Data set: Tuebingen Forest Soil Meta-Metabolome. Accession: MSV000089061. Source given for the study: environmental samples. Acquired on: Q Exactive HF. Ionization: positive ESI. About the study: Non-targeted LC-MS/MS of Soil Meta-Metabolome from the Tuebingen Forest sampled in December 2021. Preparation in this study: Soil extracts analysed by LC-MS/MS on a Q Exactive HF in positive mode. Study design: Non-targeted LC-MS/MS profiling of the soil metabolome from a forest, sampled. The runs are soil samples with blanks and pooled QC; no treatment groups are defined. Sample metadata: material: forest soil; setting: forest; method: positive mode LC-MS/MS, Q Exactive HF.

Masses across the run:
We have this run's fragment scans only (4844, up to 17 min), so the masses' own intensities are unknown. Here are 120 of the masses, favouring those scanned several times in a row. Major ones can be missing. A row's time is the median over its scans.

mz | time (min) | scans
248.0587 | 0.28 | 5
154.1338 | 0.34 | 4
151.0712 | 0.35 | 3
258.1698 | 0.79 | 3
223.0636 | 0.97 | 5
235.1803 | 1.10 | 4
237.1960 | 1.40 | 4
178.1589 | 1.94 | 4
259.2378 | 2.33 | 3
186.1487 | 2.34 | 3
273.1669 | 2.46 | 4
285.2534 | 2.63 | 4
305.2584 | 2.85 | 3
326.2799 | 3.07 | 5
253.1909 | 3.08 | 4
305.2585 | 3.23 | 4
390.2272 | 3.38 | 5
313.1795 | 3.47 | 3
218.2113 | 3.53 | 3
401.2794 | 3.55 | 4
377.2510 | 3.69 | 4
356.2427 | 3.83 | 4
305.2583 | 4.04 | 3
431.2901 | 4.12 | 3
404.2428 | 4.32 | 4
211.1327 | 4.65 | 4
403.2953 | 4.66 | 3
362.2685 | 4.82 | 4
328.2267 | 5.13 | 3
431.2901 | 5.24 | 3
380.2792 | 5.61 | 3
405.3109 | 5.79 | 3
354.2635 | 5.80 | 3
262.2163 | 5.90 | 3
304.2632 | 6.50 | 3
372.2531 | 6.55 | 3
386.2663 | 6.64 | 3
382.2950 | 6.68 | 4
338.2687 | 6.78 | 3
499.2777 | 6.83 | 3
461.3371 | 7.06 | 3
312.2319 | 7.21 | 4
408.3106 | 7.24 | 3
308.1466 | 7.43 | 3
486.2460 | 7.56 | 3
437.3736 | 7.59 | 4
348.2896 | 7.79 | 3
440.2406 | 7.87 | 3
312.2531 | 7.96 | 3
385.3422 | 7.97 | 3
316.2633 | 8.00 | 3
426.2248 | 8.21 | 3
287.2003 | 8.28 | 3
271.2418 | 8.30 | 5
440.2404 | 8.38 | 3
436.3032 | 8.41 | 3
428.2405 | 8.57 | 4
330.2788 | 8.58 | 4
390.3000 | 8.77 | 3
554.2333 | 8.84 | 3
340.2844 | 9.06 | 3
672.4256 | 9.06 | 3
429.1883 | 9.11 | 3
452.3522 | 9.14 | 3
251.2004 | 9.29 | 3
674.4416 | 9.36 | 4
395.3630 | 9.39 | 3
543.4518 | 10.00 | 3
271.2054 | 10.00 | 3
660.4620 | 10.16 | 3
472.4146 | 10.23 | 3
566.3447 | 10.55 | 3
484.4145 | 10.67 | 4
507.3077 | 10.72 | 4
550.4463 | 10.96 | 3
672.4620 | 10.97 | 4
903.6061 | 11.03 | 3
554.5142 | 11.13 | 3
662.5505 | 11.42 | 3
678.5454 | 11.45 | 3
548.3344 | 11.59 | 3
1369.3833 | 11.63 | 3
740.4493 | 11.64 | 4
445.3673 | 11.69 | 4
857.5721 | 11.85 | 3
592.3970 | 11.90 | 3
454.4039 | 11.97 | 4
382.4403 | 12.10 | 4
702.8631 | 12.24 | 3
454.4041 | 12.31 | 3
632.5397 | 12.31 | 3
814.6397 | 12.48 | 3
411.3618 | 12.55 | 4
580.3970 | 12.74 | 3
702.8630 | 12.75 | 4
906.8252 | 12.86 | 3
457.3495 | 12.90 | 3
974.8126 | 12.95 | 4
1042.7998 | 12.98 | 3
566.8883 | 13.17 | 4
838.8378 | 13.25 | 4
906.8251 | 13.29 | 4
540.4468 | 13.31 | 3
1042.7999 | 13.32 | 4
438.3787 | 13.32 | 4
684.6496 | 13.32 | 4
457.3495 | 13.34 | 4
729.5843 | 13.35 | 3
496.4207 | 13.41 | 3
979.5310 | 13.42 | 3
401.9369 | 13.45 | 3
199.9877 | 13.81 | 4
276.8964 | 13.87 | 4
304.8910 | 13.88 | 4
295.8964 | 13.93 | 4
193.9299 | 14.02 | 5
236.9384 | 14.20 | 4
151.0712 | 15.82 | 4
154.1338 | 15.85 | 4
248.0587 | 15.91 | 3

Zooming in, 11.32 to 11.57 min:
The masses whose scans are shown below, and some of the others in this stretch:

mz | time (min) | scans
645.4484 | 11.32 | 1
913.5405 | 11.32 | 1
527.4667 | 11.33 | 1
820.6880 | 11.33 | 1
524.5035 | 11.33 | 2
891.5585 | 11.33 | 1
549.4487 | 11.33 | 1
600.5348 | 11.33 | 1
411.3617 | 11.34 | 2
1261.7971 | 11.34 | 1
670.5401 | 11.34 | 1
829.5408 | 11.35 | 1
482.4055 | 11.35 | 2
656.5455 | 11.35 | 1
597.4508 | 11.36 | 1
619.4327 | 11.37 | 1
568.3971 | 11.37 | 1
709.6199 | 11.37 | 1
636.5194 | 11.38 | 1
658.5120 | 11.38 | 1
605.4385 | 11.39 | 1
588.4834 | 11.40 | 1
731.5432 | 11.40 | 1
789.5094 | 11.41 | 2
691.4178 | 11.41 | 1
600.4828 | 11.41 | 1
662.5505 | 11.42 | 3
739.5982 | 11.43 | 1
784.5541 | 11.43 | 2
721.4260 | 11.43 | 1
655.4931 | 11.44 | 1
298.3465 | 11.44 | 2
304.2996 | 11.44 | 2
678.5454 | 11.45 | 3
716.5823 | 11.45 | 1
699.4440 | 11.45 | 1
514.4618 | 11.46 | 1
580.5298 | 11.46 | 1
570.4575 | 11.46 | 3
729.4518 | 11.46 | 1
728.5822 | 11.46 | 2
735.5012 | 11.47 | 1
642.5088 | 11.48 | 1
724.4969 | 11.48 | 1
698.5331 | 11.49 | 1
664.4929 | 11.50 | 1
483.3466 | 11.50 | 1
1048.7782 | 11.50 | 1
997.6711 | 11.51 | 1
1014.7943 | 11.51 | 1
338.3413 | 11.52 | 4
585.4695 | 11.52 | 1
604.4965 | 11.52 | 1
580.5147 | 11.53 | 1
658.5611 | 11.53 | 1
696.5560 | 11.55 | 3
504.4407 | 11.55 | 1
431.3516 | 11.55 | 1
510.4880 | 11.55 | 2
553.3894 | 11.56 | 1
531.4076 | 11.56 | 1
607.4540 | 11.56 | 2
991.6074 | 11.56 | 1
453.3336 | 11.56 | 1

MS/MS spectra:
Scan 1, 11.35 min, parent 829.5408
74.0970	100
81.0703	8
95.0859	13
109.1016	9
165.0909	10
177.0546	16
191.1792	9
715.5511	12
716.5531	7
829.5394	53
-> By mass alone: 109.1016 C8H13+, 95.0859 C7H11+, 81.0703 C6H9+. No formula scored well. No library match.

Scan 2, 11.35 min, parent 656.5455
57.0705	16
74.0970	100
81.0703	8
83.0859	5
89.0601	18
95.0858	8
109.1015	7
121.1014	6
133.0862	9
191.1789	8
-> Ion formula probably C38H74NO7+. Another ion of the same compound would help confirm this. Confidence 0.81.
Peak formulas, by exact mass:
  57.0705 C4H9+
  74.0970 C4H12N+
  81.0703 C6H9+
  83.0859 C6H11+
  95.0858 C7H11+
  109.1015 C8H13+
  191.1789 C14H23+

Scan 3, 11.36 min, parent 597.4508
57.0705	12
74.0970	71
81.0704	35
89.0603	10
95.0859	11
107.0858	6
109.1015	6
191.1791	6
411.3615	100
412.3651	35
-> By mass alone: 109.1015 C8H13+, 107.0858 C8H11+, 95.0859 C7H11+, 81.0704 C6H9+. No formula scored well. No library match.

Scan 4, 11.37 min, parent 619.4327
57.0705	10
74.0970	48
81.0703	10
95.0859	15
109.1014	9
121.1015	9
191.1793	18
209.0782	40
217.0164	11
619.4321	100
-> By mass alone: 109.1014 C8H13+, 95.0859 C7H11+, 81.0703 C6H9+. No formula scored well. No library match.

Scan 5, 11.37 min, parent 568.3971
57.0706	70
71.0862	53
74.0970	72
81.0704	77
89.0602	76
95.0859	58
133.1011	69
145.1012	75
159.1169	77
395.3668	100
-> By mass alone: 95.0859 C7H11+, 89.0602 C4H9O2+. Possible markers: 89.0602 (polyethylene glycol unit). No formula scored well. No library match.

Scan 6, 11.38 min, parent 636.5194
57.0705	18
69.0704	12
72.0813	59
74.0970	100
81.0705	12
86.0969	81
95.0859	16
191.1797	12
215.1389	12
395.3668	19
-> Ion formula probably C38H70NO6+. Confidence 0.57.
Peak formulas, by exact mass:
  57.0705 C4H9+
  69.0704 C5H9+
  72.0813 C4H10N+
  74.0970 C4H12N+
  81.0705 C6H9+
  86.0969 C5H12N+
  95.0859 C7H11+
  191.1797 C14H23+

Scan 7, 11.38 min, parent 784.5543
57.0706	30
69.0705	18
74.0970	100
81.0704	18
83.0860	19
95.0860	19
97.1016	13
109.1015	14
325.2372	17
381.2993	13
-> Ion formula probably C41H79NNaO11+. Another ion of the same compound would help confirm this. Confidence 0.63.
Peak formulas, by exact mass:
  57.0706 C4H9+
  69.0705 C5H9+
  74.0970 C4H12N+
  81.0704 C6H9+
  83.0860 C6H11+
  95.0860 C7H11+
  97.1016 C7H13+
  109.1015 C8H13+
  325.2372 C19H33O4+
  381.2993 C23H41O4+

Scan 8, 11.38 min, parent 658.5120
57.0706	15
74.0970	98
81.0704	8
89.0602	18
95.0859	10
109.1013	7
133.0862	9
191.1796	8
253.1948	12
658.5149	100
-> By mass alone: 109.1013 C8H13+, 95.0859 C7H11+, 89.0602 C4H9O2+. Possible markers: 89.0602 (polyethylene glycol unit). No formula scored well. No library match.

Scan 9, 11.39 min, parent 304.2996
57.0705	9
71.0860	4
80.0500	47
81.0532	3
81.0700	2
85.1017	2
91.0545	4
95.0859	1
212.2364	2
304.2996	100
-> Tentatively Benzododecinium, CCCCCCCCCCCC[N+](C)(C)Cc1ccccc1 or a related isomer (C21H38N, [M]+). Confidence 0.67.
Peak formulas, by exact mass:
  57.0705 C4H9+
  71.0860 C5H11+
  80.0500 C5H6N+
  85.1017 C6H13+
  91.0545 C7H7+
  304.2996 precursor

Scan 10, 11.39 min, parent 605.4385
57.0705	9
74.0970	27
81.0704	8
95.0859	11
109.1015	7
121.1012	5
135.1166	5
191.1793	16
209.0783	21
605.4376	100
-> By mass alone: 109.1015 C8H13+, 95.0859 C7H11+. No formula scored well. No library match.

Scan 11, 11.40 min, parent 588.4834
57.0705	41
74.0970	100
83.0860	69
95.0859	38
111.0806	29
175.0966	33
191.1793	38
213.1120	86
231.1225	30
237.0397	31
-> By mass alone: 111.0806 C7H11O+, 95.0859 C7H11+, 83.0860 C6H11+. No formula scored well. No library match.

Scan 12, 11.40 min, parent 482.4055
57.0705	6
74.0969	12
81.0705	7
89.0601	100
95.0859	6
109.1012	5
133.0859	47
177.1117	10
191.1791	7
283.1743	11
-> C25H56NO7+; most likely C25H52O7 as [M+NH4]+. No structure assigned. Confidence 0.91. Class: Organooxygen compounds.
Peak formulas, by exact mass:
  57.0705 C4H9+
  81.0705 C6H9+
  95.0859 C7H11+
  109.1012 C8H13+
  191.1791 C14H23+
  283.1743 C12H27O7+
Possible structures for C25H52O7 [M+NH4]+ (probability):
  0.21 CCCCCCCCCCCCCOCCOCCOCCOCCOCCOCCO
  0.12 CCCCCCCCCCCC(C)OCCOCCOCCOCCOCCOCCO (in silico)
  0.03 CC(C)CCCCCCCCCCOCCOCCOCCOCCOCCOCCO
  0.64 something else

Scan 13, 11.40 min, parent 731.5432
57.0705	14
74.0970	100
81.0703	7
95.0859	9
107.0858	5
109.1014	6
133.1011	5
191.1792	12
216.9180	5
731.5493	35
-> By mass alone: 109.1014 C8H13+, 107.0858 C8H11+, 95.0859 C7H11+, 81.0703 C6H9+. No formula scored well. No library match.

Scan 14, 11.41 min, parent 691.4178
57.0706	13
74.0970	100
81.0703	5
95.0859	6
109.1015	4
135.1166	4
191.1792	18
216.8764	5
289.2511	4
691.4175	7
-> By mass alone: 95.0859 C7H11+, 81.0703 C6H9+. No formula scored well. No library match.

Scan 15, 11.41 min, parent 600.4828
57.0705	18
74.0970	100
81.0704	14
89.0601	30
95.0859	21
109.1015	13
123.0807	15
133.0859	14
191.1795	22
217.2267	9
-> By mass alone: 123.0807 C8H11O+, 109.1015 C8H13+, 95.0859 C7H11+, 89.0601 C4H9O2+, 81.0704 C6H9+. Possible markers: 89.0601 (polyethylene glycol unit). No formula scored well. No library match.

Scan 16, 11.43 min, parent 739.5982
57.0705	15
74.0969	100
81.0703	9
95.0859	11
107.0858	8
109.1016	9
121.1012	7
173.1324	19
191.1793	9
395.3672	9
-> By mass alone: 109.1016 C8H13+, 107.0858 C8H11+, 95.0859 C7H11+, 81.0703 C6H9+. No formula scored well. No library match.

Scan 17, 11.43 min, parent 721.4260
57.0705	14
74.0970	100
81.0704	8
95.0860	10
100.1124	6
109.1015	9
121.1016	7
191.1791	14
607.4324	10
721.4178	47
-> By mass alone: 109.1015 C8H13+, 100.1124 C6H14N+, 95.0860 C7H11+. No formula scored well. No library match.

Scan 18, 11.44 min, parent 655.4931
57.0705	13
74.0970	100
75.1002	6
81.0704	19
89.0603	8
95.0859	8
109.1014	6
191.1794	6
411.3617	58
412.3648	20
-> By mass alone: 109.1014 C8H13+, 95.0859 C7H11+. No formula scored well. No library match.

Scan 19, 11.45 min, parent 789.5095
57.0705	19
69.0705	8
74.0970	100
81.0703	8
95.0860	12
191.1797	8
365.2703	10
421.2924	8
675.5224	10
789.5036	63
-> By mass alone: 95.0860 C7H11+, 81.0703 C6H9+. No formula scored well. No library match.

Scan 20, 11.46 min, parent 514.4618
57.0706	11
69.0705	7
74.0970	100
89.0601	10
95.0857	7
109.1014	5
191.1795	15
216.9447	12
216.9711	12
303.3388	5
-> By mass alone: 109.1014 C8H13+, 95.0857 C7H11+, 89.0601 C4H9O2+. No formula scored well. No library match.

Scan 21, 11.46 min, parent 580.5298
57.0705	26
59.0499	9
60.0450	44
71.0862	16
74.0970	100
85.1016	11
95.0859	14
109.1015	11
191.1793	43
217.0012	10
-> By mass alone: 109.1015 C8H13+, 95.0859 C7H11+, 85.1016 C6H13+. No formula scored well. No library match.

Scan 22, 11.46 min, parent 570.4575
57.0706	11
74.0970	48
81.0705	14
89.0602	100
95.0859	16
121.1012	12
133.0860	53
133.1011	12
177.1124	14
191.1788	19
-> Ion formula probably C29H64NO9+. Confidence 0.82. Class: Organooxygen compounds. This scan alone may not settle the call.
Peak formulas, by exact mass:
  57.0706 C4H9+
  81.0705 C6H9+
  89.0602 C4H9O2+
  95.0859 C7H11+
  177.1124 C8H17O4+
  191.1788 C14H23+

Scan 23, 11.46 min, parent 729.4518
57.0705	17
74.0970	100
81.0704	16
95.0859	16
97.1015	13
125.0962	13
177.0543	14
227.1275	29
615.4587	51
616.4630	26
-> By mass alone: 125.0962 C8H13O+, 97.1015 C7H13+, 95.0859 C7H11+. No formula scored well. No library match.

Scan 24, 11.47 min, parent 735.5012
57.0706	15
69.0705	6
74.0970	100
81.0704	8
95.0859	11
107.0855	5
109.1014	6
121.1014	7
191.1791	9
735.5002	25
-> By mass alone: 109.1014 C8H13+, 107.0855 C8H11+, 95.0859 C7H11+. No formula scored well. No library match.

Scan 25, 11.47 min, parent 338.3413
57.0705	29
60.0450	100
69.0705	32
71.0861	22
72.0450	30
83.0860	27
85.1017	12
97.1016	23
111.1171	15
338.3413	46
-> C22H44NO+; most likely C22H43NO as [M+H]+. No structure assigned. Confidence 0.90.
Peak formulas, by exact mass:
  57.0705 C4H9+
  60.0450 C2H6NO+
  69.0705 C5H9+
  71.0861 C5H11+
  72.0450 C3H6NO+
  83.0860 C6H11+
  85.1017 C6H13+
  97.1016 C7H13+
  111.1171 C8H15+
  338.3413 precursor
Possible structures for C22H43NO [M+H]+ (probability):
  0.28 N-[(E,7R,11R)-3,7,11,15-tetramethylhexadec-2-enyl]acetamide, CC(=O)NCC=C(C)CCCC(C)CCCC(C)CCCC(C)C
  0.08 CCCCCCCCC=CCCCCCCCCCCNC(C)=O (in silico)
  0.64 something else

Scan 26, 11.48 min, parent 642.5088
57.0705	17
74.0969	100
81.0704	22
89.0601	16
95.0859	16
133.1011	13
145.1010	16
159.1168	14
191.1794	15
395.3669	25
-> Ion formula C40H68NO5+; adduct and structure open. This scan alone may not settle the call. Confidence 0.92.
Peak formulas, by exact mass:
  57.0705 C4H9+
  81.0704 C6H9+
  95.0859 C7H11+
  191.1794 C14H23+
  395.3669 C29H47+

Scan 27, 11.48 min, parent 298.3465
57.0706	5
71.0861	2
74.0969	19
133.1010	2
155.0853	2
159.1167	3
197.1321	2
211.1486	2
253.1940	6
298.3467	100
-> Ion formula C20H44N+; adduct and structure open. Confidence 0.96. Class: Organonitrogen compounds.
Peak formulas, by exact mass:
  57.0706 C4H9+
  71.0861 C5H11+
  74.0969 C4H12N+
  298.3467 precursor

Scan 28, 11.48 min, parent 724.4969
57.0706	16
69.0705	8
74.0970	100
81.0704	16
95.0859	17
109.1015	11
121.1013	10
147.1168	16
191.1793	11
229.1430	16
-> By mass alone: 109.1015 C8H13+, 95.0859 C7H11+. No formula scored well. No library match.

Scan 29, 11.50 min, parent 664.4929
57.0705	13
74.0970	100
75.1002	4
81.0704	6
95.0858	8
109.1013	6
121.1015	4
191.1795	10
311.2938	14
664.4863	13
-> By mass alone: 109.1013 C8H13+, 95.0858 C7H11+, 81.0704 C6H9+. No formula scored well. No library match.

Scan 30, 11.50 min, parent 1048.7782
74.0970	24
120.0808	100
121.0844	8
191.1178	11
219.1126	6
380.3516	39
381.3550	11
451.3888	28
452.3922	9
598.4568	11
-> By mass alone: 120.0808 C8H10N+. Possible markers: 120.0808 (phenylalanine immonium). No formula scored well. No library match.

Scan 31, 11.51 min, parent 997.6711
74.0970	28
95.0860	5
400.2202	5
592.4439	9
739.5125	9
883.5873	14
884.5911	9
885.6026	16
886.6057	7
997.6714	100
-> By mass alone: 95.0860 C7H11+. No formula scored well. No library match.

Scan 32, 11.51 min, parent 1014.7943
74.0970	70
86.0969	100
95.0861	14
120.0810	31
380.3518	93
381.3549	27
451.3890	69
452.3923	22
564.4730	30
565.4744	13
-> By mass alone: 120.0810 C8H10N+, 86.0969 C5H12N+. Possible markers: 120.0810 (phenylalanine immonium), 86.0969 (leucine or isoleucine immonium). No formula scored well. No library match.

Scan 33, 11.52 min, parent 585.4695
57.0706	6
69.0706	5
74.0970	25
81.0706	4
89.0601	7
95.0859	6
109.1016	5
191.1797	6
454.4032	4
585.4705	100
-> C32H66NaO7+; most likely C32H66O7 as [M+Na]+. No structure assigned. Confidence 0.78. Class: Organooxygen compounds. Another ion of the same compound would help confirm this.
Peak formulas, by exact mass:
  57.0706 C4H9+
  69.0706 C5H9+
  81.0706 C6H9+
  95.0859 C7H11+
  109.1016 C8H13+
  191.1797 C14H23+
  585.4705 precursor

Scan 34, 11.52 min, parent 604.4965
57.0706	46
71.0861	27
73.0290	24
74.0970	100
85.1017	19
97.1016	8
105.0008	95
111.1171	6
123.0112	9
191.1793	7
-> Ion formula probably C34H70NO5S+. Confidence 0.64.
Peak formulas, by exact mass:
  57.0706 C4H9+
  71.0861 C5H11+
  73.0290 C3H5O2+
  85.1017 C6H13+
  97.1016 C7H13+
  105.0008 C3H5O2S+
  111.1171 C8H15+
  123.0112 C3H7O3S+
  191.1793 C14H23+

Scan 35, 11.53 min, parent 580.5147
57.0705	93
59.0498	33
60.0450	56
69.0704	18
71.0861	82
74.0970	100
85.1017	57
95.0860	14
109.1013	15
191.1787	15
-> Elutes with scan 33, and together they fit one molecule, C32H66O7, as [M+Na]+ there and [M+NH4]+ here. That would make the ion C32H70NO7+.
Peak formulas, by exact mass:
  57.0705 C4H9+
  59.0498 C3H7O+
  69.0704 C5H9+
  71.0861 C5H11+
  85.1017 C6H13+
  95.0860 C7H11+
  109.1013 C8H13+
  191.1787 C14H23+

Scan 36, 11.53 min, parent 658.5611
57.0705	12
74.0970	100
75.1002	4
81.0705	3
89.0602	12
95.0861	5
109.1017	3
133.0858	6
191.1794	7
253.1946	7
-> By mass alone: 89.0602 C4H9O2+. No formula scored well. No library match.

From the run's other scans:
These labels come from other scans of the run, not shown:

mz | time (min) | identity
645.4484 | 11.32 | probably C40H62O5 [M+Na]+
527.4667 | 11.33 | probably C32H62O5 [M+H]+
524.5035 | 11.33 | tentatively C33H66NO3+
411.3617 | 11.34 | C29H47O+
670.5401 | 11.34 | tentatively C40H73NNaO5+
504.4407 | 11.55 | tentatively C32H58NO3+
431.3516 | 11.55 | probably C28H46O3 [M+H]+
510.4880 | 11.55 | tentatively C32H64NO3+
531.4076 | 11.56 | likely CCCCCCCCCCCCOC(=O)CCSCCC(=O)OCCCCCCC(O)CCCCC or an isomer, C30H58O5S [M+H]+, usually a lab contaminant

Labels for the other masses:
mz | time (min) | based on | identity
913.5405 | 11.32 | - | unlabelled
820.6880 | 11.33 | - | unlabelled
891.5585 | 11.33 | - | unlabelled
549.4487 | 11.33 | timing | probably [M+Na]+ of the molecule that gives 527.4667 (C32H62O5)
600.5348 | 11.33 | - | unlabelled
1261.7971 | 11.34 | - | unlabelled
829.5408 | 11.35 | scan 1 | unlabelled
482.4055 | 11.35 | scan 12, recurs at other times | probably C25H52O7 [M+NH4]+ (perhaps background, or a peak's tail)
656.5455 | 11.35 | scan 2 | tentatively C38H74NO7+
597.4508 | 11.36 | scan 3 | unlabelled
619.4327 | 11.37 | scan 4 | unlabelled
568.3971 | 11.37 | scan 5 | unlabelled
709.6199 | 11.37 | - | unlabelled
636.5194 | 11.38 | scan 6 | tentatively C38H70NO6+
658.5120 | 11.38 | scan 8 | unlabelled
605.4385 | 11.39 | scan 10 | unlabelled
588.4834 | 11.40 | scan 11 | unlabelled
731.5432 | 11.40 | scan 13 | unlabelled
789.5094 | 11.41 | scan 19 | unlabelled
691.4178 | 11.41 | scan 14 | unlabelled
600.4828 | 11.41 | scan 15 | unlabelled
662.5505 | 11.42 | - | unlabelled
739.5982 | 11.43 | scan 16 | unlabelled
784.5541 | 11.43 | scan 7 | tentatively C41H79NNaO11+
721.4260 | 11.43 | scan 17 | unlabelled
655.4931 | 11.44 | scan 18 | unlabelled
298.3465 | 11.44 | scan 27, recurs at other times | C20H44N+ (perhaps background, or a peak's tail)
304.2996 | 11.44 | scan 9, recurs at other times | tentatively Benzododecinium or an isomer, C21H38N [M]+, usually a lab contaminant (perhaps background, or a peak's tail)
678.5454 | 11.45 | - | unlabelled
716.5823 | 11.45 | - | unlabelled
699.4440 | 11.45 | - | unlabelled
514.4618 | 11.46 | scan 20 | unlabelled
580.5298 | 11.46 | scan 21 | unlabelled
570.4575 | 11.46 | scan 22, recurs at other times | tentatively C29H64NO9+ (perhaps background, or a peak's tail)
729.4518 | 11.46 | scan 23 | unlabelled
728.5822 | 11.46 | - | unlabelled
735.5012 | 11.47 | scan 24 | unlabelled
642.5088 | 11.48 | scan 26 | probably C40H68NO5+
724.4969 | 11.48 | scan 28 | unlabelled
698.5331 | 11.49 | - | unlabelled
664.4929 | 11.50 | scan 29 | unlabelled
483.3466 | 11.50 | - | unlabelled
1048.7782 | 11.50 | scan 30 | unlabelled
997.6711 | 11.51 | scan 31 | unlabelled
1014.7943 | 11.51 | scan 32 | unlabelled
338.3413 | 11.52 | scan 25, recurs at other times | probably C22H43NO [M+H]+ (perhaps background, or a peak's tail)
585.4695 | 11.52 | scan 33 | probably C32H66O7 [M+Na]+
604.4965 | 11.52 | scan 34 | tentatively C34H70NO5S+
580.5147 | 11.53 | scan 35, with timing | probably [M+NH4]+ of the molecule that gives 585.4695 (C32H66O7)
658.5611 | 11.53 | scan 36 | unlabelled
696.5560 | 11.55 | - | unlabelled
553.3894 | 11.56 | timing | probably [M+Na]+ of the molecule that gives 531.4076 (likely CCCCCCCCCCCCOC(=O)CCSCCC(=O)OCCCCCCC(O)CCCCC or an isomer), usually a lab contaminant
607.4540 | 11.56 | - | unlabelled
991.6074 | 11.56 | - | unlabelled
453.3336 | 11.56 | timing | probably [M+Na]+ of the molecule that gives 431.3516 (C28H46O3)

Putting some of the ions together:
- At 11.33 min, 2 masses probably come from one molecule, C32H62O5: 527.4667 [M+H]+ and 549.4487 [M+Na]+.
- At 11.52 min, 2 masses probably come from one molecule, C32H66O7: 585.4695 [M+Na]+ and 580.5147 [M+NH4]+.
- At 11.55 min, 2 masses probably come from one molecule, C28H46O3: 431.3516 [M+H]+ and 453.3336 [M+Na]+.
- At 11.56 min, 2 masses probably come from one molecule, likely CCCCCCCCCCCCOC(=O)CCSCCC(=O)OCCCCCCC(O)CCCCC or an isomer (C30H58O5S), usually a lab contaminant: 531.4076 [M+H]+ and 553.3894 [M+Na]+.